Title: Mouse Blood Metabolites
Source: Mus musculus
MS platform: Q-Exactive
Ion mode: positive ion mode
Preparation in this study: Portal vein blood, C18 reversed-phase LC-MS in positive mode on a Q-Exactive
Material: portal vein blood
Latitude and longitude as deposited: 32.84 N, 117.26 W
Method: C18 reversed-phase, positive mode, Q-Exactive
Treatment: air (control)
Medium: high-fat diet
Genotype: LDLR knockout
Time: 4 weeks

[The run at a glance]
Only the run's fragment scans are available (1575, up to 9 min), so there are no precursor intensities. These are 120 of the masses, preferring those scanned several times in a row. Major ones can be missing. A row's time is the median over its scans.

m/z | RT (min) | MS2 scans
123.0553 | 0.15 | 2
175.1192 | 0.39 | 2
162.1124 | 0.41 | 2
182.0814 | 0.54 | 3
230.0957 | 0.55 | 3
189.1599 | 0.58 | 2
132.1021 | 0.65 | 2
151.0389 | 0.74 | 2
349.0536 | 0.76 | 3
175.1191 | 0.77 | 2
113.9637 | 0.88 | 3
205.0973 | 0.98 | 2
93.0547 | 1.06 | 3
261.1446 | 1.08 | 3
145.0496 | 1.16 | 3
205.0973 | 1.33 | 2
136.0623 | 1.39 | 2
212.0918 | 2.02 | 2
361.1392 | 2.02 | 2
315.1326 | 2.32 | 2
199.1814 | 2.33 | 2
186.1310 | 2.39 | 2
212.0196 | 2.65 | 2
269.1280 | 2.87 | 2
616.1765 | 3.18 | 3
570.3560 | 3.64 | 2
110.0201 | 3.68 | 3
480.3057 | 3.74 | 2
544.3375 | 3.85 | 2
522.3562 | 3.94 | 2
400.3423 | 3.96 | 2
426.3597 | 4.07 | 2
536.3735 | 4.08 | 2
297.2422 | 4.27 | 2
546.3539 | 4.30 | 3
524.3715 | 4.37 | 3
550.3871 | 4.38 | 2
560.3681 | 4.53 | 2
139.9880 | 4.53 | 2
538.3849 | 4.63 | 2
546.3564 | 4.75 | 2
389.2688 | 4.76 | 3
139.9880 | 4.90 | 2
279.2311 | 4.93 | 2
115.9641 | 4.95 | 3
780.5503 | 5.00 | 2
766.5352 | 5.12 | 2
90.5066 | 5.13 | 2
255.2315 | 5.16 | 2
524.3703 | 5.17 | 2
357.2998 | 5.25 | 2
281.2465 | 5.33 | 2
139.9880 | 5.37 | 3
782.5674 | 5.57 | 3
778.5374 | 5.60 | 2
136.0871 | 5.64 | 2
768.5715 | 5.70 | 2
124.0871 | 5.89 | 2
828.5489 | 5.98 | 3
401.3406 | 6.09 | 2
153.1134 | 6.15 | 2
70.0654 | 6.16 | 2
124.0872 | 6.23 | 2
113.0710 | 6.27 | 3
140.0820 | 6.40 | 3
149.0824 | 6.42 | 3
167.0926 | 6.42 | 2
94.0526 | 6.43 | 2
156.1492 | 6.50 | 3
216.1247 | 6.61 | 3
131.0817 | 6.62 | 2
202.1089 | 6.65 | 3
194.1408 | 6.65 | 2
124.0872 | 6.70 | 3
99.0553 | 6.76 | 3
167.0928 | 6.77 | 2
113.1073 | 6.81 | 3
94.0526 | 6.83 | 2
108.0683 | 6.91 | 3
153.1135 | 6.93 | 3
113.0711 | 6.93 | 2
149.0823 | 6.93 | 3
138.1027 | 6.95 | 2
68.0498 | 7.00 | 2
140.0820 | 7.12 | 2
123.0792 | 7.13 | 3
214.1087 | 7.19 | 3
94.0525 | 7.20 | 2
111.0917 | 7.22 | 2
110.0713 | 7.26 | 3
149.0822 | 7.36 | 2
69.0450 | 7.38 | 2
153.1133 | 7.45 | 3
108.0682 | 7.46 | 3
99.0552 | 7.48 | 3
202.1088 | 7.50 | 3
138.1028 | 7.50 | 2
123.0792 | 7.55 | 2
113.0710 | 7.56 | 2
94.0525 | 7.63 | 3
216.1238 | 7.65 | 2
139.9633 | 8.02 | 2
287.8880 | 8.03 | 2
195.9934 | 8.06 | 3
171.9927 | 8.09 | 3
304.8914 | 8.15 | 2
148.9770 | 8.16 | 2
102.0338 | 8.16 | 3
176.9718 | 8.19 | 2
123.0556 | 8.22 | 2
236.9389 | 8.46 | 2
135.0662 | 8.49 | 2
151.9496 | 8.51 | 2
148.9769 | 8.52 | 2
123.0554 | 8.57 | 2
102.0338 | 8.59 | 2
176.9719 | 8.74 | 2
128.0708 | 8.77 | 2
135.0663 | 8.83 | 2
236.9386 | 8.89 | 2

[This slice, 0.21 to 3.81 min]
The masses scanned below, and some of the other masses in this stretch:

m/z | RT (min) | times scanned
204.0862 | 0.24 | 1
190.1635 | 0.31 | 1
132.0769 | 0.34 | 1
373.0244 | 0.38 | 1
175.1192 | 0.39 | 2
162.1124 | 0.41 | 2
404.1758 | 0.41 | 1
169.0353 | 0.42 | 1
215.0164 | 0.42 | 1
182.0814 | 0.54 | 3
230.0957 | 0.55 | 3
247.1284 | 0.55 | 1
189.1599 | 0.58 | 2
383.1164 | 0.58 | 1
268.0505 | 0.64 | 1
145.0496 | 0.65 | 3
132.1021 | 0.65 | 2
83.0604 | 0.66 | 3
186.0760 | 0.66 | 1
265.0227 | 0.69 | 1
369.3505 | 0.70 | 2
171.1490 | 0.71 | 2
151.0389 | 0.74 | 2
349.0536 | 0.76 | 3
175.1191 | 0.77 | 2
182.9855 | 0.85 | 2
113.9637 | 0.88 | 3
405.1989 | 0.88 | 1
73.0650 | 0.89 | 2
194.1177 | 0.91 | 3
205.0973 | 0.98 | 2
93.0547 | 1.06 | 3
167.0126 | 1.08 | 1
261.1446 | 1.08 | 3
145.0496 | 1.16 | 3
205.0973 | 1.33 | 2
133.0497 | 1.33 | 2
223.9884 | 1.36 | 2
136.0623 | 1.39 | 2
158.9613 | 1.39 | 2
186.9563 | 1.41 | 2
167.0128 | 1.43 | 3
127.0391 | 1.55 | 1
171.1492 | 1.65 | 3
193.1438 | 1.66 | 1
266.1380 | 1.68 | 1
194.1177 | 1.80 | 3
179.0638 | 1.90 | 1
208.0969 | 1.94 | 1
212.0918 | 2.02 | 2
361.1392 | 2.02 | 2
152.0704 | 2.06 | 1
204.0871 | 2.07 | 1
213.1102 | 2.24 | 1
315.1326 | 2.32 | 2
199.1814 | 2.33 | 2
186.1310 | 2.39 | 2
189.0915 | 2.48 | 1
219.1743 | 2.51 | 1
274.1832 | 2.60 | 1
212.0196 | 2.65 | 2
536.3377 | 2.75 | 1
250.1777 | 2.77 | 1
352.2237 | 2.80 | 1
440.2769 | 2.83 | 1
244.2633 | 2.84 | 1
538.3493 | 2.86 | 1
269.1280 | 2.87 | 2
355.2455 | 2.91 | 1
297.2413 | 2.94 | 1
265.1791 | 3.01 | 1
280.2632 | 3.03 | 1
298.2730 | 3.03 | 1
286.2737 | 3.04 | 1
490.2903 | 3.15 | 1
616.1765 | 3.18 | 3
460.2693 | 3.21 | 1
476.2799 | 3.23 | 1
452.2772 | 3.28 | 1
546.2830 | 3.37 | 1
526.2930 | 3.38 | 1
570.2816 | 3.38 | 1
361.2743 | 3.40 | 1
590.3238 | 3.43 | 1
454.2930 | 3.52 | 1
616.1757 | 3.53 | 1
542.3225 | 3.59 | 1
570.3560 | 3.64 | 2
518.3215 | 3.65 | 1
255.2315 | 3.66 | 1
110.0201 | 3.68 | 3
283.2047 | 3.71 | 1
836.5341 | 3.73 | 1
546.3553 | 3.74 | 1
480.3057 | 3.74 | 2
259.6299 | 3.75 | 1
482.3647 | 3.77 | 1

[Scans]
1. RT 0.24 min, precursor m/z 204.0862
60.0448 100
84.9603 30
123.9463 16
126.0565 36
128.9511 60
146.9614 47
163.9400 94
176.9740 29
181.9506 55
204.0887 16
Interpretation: Tentative composition C8H14NO5+. A better scan would help confirm this. Some main peaks are unassigned, so the spectrum may be mixed.

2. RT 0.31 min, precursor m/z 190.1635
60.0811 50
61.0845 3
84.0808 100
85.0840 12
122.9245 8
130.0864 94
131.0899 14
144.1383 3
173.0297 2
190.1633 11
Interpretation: Ion formula C9H21N2O2+; adduct and structure open. Likely class: Carboxylic acids and derivatives. The selected precursor is its M+1 isotope peak.

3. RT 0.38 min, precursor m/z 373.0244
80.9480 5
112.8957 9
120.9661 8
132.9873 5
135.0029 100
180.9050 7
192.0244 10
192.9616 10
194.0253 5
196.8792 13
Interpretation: Likely inorganic or metal-containing ion.

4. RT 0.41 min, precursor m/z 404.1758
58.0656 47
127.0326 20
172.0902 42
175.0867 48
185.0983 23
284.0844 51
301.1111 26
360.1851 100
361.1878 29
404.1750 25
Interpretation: Precursor loses CO2 to 360.1851. Small ions: 58.0656 C3H8N+.

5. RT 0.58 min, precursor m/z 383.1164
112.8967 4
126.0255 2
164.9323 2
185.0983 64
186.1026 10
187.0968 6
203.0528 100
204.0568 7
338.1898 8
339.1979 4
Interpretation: Precursor loses C6H12O6 to 203.0528. Tentative formulas, best first: C19H19N4O3S+, score 0.25.

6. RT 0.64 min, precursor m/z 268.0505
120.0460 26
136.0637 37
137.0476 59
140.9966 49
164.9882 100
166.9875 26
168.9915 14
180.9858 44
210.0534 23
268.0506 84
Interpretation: Likely metal adduct ion.

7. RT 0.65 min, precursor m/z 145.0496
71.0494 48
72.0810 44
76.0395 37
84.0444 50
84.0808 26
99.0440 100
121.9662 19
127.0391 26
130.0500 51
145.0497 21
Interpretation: Precursor loses H2O to 127.0391, CH2O2 to 99.0440, C2H2O3 to 71.0494. Small ions: 84.0444 C4H6NO+, 76.0395 C2H6NO2+. Often a marker: 84.0444 (glutamate or glutamine fragment); isomers are possible.

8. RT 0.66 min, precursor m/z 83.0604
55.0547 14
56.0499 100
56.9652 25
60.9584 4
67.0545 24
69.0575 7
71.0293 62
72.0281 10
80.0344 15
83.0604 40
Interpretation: Ion formula C4H7N2+; adduct and structure open. A better scan would help confirm this.

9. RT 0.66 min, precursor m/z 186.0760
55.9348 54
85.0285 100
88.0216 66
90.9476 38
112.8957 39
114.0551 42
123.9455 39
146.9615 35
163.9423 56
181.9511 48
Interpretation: Likely inorganic or metal-containing ion.

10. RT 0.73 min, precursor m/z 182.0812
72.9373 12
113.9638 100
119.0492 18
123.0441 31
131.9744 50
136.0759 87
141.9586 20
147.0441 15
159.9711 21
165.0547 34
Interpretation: Ion formula C9H12NO3+; adduct and structure open. Some main peaks are unassigned, so the spectrum may be mixed.

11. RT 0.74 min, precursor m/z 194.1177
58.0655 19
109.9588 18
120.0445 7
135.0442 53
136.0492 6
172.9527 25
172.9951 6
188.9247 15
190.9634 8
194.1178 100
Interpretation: Tentative composition C11H16NO2+.

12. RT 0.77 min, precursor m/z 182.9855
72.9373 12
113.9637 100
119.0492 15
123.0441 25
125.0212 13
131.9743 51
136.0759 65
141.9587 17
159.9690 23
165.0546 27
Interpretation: Probably not a sample metabolite as such: iron adduct ion, FeC5H7N2O2+.

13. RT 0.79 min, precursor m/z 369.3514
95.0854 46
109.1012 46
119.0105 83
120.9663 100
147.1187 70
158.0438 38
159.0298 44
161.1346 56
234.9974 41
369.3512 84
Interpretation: Ion formula C27H45+; adduct and structure open. A better scan would help confirm this. Some main peaks are unassigned, so the spectrum may be mixed.

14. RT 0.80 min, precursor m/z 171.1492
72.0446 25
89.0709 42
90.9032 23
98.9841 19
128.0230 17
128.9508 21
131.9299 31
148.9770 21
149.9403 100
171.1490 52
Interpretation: Tentative composition C9H19N2O+. Some main peaks are unassigned, so the spectrum may be mixed.

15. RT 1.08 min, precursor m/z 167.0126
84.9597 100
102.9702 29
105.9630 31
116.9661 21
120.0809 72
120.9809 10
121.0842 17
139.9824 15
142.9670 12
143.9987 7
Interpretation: Probably not a sample metabolite as such: calcium adduct ion, CaC5H7N2O2+.

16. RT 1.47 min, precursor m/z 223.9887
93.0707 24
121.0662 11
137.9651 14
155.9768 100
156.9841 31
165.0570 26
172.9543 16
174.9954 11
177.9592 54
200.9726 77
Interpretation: Likely inorganic or metal-containing ion.

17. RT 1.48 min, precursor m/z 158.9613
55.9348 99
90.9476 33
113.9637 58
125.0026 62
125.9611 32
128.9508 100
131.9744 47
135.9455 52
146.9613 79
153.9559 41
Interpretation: Likely salt cluster ion.

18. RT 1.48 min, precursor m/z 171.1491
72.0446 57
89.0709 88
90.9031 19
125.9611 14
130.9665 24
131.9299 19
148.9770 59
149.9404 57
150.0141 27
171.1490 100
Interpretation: Tentative composition C9H19N2O+. A better scan would help confirm this.

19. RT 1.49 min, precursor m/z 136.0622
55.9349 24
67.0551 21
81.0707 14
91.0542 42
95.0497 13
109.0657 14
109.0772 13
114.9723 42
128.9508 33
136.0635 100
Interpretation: Small ions: 95.0497 C6H7O+, 91.0542 C7H7+, 67.0551 C5H7+. Often a marker: 91.0542 (benzyl or tropylium); isomers are possible.

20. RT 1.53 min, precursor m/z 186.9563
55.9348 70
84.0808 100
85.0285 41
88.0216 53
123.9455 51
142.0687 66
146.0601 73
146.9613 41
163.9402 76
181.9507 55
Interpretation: Probably not a sample metabolite as such: iron adduct ion, FeC4H5NO4+.

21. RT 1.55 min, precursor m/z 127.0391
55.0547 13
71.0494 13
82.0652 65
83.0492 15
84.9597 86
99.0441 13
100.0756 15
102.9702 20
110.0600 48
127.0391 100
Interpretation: Tentative composition C6H7O3+. A better scan would help confirm this. Some main peaks are unassigned, so the spectrum may be mixed.

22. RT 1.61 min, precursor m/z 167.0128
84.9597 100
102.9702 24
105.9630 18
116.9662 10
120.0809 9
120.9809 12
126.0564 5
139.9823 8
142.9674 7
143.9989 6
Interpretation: Probably not a sample metabolite as such: calcium adduct ion, CaC5H7N2O2+.

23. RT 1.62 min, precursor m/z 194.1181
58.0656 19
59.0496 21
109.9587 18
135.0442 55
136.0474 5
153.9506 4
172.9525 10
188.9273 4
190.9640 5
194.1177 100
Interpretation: Tentative composition C11H16NO2+.
Structure candidates for C11H16NO2 [M]+, most likely first: (4-carboxyphenyl)methyl-trimethylazanium, C[N+](C)(C)Cc1ccc(C(=O)O)cc1: 0.26 | (3-carboxyphenyl)methyl-trimethylazanium, C[N+](C)(C)Cc1cccc(C(=O)O)c1: 0.03 | something else: 0.71
Annotated peaks: 58.0656 = C3H8N+ | 59.0496 = C3H7O+ | 135.0442 = C8H7O2+ | 194.1177 = C11H16NO2+ precursor

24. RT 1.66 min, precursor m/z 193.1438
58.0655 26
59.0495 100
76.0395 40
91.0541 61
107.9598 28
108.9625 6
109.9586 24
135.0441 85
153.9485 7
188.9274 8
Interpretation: Likely formula C9H20O4 ([M+H]+, ion C9H21O4+). Some main peaks are unassigned, so the spectrum may be mixed.

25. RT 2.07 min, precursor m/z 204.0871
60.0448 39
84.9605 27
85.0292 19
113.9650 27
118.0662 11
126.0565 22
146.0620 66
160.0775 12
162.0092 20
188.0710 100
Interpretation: Tentative composition C8H14NO5+. This ion alone may not settle the call. Some main peaks are unassigned, so the spectrum may be mixed.

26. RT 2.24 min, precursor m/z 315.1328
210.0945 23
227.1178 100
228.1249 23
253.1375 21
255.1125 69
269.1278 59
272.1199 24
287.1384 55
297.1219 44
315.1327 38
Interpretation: Likely formula C17H18N2O4 ([M+H]+, ion C17H19N2O4+).
Structure candidates for C17H18N2O4 [M+H]+, most likely first: C=CC1=C(C)C(=O)NC1=Cc1[nH]c(C=O)c(CCC(=O)O)c1C: 0.27 | C=CC1=C(C)C(=Cc2[nH]c(C=O)c(CCC(=O)O)c2C)NC1=O: 0.06 | something else: 0.67
Annotated peaks: 227.1178 = C14H15N2O+ | 228.1249 = C14H16N2O+• | 255.1125 = C15H15N2O2+ | 269.1278 = C16H17N2O2+ | 287.1384 = C16H19N2O3+ | 297.1219 = C17H17N2O3+ | 315.1327 = C17H19N2O4+ precursor

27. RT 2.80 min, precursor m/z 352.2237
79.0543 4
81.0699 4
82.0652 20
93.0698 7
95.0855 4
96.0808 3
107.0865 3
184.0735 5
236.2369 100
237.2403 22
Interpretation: Ion formula C16H35NO5P+; adduct and structure open.

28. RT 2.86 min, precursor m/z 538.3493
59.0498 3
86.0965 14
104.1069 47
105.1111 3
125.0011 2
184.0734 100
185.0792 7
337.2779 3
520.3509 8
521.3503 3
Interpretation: Probably LPC 18:1;O, C26H52NO8P, as [M+H]+.
Annotated peaks: 86.0965 = C5H12N+ | 104.1069 = C5H14NO+ | 184.0734 = C5H15NO4P+

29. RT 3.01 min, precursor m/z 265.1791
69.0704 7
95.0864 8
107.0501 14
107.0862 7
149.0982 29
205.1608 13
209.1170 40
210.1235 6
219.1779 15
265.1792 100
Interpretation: Likely formula C16H24O3 ([M+H]+, ion C16H25O3+).
Annotated peaks: 69.0704 = C5H9+ | 95.0864 = C7H11+ | 107.0501 = C7H7O+ | 107.0862 = C8H11+ | 209.1170 = C12H17O3+ | 265.1792 = C16H25O3+ precursor

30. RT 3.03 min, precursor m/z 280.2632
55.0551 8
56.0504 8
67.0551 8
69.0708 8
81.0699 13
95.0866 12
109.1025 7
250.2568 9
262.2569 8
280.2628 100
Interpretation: A weak lead: SPB 18:2;O2, C18H35NO2, [M+H-H2O]+.
Annotated peaks: 55.0551 = C4H7+ | 56.0504 = C3H6N+ | 67.0551 = C5H7+ | 69.0708 = C5H9+ | 81.0699 = C6H9+ | 95.0866 = C7H11+ | 280.2628 = C18H34NO+ precursor

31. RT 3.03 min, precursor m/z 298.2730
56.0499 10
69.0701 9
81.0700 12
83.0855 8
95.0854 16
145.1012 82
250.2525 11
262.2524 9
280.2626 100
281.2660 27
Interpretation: Comes out with scan 30, and the two masses fit one molecule, C18H35NO2, as [M+H-H2O]+ there and [M+H]+ here. A weak lead: SPB 18:2;O2, C18H35NO2, [M+H]+.
Annotated peaks: 56.0499 = C3H6N+ | 69.0701 = C5H9+ | 81.0700 = C6H9+ | 83.0855 = C6H11+ | 95.0854 = C7H11+ | 145.1012 = C11H13+ | 250.2525 = C17H32N+ | 262.2524 = C18H32N+ | 280.2626 = C18H34NO+

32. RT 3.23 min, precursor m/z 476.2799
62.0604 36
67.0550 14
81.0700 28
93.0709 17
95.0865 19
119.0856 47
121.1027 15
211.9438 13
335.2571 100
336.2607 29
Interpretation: Probably LPE 18:3, C23H42NO7P, as [M+H]+.
Annotated peaks: 62.0604 = C2H8NO+ | 67.0550 = C5H7+ | 81.0700 = C6H9+ | 93.0709 = C7H9+ | 95.0865 = C7H11+ | 119.0856 = C9H11+ | 335.2571 = C21H35O3+

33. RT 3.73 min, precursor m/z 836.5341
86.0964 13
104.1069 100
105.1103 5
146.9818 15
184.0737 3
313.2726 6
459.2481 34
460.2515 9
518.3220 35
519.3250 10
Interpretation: Small ions: 104.1069 C5H14NO+, 86.0964 C5H12N+. Often a marker: 104.1069 (choline); isomers are possible.

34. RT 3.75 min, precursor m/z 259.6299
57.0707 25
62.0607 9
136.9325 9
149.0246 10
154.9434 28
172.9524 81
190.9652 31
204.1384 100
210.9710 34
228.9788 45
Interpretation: Small ions: 57.0707 C4H9+.

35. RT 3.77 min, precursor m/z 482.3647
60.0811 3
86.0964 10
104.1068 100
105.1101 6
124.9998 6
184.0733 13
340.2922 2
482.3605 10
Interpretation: Probably LPC O-16:0, C24H52NO6P, as [M+H]+.
Annotated peaks: 86.0964 = C5H12N+ | 104.1068 = C5H14NO+ | 124.9998 = C2H6O4P+ | 184.0733 = C5H15NO4P+ | 482.3605 = C24H53NO6P+ precursor

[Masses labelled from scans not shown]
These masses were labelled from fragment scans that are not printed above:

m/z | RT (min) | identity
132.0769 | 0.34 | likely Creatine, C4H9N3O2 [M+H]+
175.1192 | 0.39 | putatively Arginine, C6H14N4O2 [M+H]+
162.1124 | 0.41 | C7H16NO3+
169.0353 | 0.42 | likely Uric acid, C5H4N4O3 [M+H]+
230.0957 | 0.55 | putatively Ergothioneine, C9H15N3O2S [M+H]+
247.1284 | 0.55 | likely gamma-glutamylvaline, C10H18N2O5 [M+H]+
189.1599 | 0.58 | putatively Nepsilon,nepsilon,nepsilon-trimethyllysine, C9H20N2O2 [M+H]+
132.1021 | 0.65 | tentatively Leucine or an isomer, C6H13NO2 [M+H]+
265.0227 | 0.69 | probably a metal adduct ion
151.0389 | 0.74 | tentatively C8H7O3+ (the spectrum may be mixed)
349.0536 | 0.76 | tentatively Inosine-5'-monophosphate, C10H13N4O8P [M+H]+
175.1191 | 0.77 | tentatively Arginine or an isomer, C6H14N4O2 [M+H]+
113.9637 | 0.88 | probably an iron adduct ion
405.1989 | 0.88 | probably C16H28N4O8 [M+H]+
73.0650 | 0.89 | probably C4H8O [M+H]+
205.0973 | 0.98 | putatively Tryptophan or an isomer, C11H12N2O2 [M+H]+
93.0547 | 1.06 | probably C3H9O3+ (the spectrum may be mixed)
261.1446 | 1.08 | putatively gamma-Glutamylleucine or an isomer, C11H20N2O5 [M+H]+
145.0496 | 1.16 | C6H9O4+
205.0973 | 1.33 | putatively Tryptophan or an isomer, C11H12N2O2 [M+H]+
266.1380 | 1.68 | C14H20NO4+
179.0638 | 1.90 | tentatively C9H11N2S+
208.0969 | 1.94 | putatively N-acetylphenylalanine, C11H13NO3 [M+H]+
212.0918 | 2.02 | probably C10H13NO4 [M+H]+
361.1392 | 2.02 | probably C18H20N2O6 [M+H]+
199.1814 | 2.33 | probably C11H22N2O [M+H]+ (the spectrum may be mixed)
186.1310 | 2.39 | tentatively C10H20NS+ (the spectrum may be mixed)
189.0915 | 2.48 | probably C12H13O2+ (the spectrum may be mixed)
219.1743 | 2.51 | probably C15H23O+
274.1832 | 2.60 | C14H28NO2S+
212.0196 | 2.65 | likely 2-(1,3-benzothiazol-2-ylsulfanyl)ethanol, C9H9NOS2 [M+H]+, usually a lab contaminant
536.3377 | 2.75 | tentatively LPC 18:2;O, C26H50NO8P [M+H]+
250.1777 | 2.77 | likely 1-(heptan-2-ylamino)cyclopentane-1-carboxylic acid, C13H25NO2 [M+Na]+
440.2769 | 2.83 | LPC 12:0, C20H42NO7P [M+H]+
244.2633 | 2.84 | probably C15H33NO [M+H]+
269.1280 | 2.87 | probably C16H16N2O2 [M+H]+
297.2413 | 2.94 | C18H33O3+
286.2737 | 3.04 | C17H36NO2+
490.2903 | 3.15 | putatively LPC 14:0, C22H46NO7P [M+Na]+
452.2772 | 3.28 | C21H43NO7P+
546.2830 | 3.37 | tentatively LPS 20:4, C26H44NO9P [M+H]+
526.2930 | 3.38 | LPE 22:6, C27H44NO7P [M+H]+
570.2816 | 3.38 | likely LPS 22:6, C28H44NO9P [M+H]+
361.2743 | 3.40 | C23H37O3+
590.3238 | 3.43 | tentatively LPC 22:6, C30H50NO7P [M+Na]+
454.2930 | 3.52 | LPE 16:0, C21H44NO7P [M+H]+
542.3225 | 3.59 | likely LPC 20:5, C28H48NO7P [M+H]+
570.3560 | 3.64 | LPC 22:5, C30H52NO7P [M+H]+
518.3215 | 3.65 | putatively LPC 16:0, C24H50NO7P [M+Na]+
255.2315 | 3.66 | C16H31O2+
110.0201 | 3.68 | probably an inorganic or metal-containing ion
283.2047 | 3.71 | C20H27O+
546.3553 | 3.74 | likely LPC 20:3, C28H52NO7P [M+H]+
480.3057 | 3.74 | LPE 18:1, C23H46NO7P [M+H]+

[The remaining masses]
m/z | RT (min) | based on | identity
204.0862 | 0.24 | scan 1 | tentatively C8H14NO5+ (the spectrum may be mixed)
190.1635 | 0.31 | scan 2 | perhaps an isotope peak of C9H21N2O2+
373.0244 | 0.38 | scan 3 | probably an inorganic or metal-containing ion
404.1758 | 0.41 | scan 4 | not assigned
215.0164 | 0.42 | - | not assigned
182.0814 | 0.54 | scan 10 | probably C9H12NO3+ (the spectrum may be mixed)
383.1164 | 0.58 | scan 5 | not assigned
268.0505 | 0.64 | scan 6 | probably a metal adduct ion
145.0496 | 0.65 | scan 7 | not assigned
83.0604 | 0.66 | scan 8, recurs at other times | probably C4H7N2+ (perhaps background, or a peak's tail)
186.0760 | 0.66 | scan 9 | probably an inorganic or metal-containing ion
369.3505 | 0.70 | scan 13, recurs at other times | probably C27H45+ (the spectrum may be mixed) (perhaps background, or a peak's tail)
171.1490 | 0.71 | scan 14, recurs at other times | tentatively C9H19N2O+ (the spectrum may be mixed) (perhaps background, or a peak's tail)
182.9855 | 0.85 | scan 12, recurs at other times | probably an iron adduct ion (perhaps background, or a peak's tail)
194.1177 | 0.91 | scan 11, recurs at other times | tentatively C11H16NO2+ (perhaps background, or a peak's tail)
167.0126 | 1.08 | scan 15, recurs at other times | probably a calcium adduct ion (perhaps background, or a peak's tail)
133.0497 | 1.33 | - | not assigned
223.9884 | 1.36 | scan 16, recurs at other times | probably an inorganic or metal-containing ion (perhaps background, or a peak's tail)
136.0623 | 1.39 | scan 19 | not assigned
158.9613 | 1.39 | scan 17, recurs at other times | probably a salt cluster ion (perhaps background, or a peak's tail)
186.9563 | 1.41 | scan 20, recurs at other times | probably an iron adduct ion (perhaps background, or a peak's tail)
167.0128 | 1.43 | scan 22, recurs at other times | probably a calcium adduct ion (perhaps background, or a peak's tail)
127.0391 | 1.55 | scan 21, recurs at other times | tentatively C6H7O3+ (the spectrum may be mixed) (perhaps background, or a peak's tail)
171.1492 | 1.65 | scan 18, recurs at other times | tentatively C9H19N2O+ (perhaps background, or a peak's tail)
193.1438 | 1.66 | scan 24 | probably C9H20O4 [M+H]+ (the spectrum may be mixed)
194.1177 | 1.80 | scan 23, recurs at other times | tentatively C11H16NO2+ (perhaps background, or a peak's tail)
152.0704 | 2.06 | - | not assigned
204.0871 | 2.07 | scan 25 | tentatively C8H14NO5+ (the spectrum may be mixed)
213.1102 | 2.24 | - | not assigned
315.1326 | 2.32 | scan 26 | probably C17H18N2O4 [M+H]+
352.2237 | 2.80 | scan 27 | probably C16H35NO5P+
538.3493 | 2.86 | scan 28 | likely LPC 18:1;O, C26H52NO8P [M+H]+
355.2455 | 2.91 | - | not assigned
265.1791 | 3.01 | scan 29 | probably C16H24O3 [M+H]+
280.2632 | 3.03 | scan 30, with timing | probably [M+H-H2O]+ of the molecule that gives 298.2730 (tentatively SPB 18:2;O2)
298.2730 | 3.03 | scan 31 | tentatively SPB 18:2;O2, C18H35NO2 [M+H]+
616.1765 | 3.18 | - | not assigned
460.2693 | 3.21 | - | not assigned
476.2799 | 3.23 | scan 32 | likely LPE 18:3, C23H42NO7P [M+H]+
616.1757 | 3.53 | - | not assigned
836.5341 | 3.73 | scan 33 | not assigned
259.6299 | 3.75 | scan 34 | not assigned
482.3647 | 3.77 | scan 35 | likely LPC O-16:0, C24H52NO6P [M+H]+

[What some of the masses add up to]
- At 3.03 min, 2 masses probably come from one molecule, tentatively SPB 18:2;O2 (C18H35NO2): 298.2730 [M+H]+ and 280.2632 [M+H-H2O]+.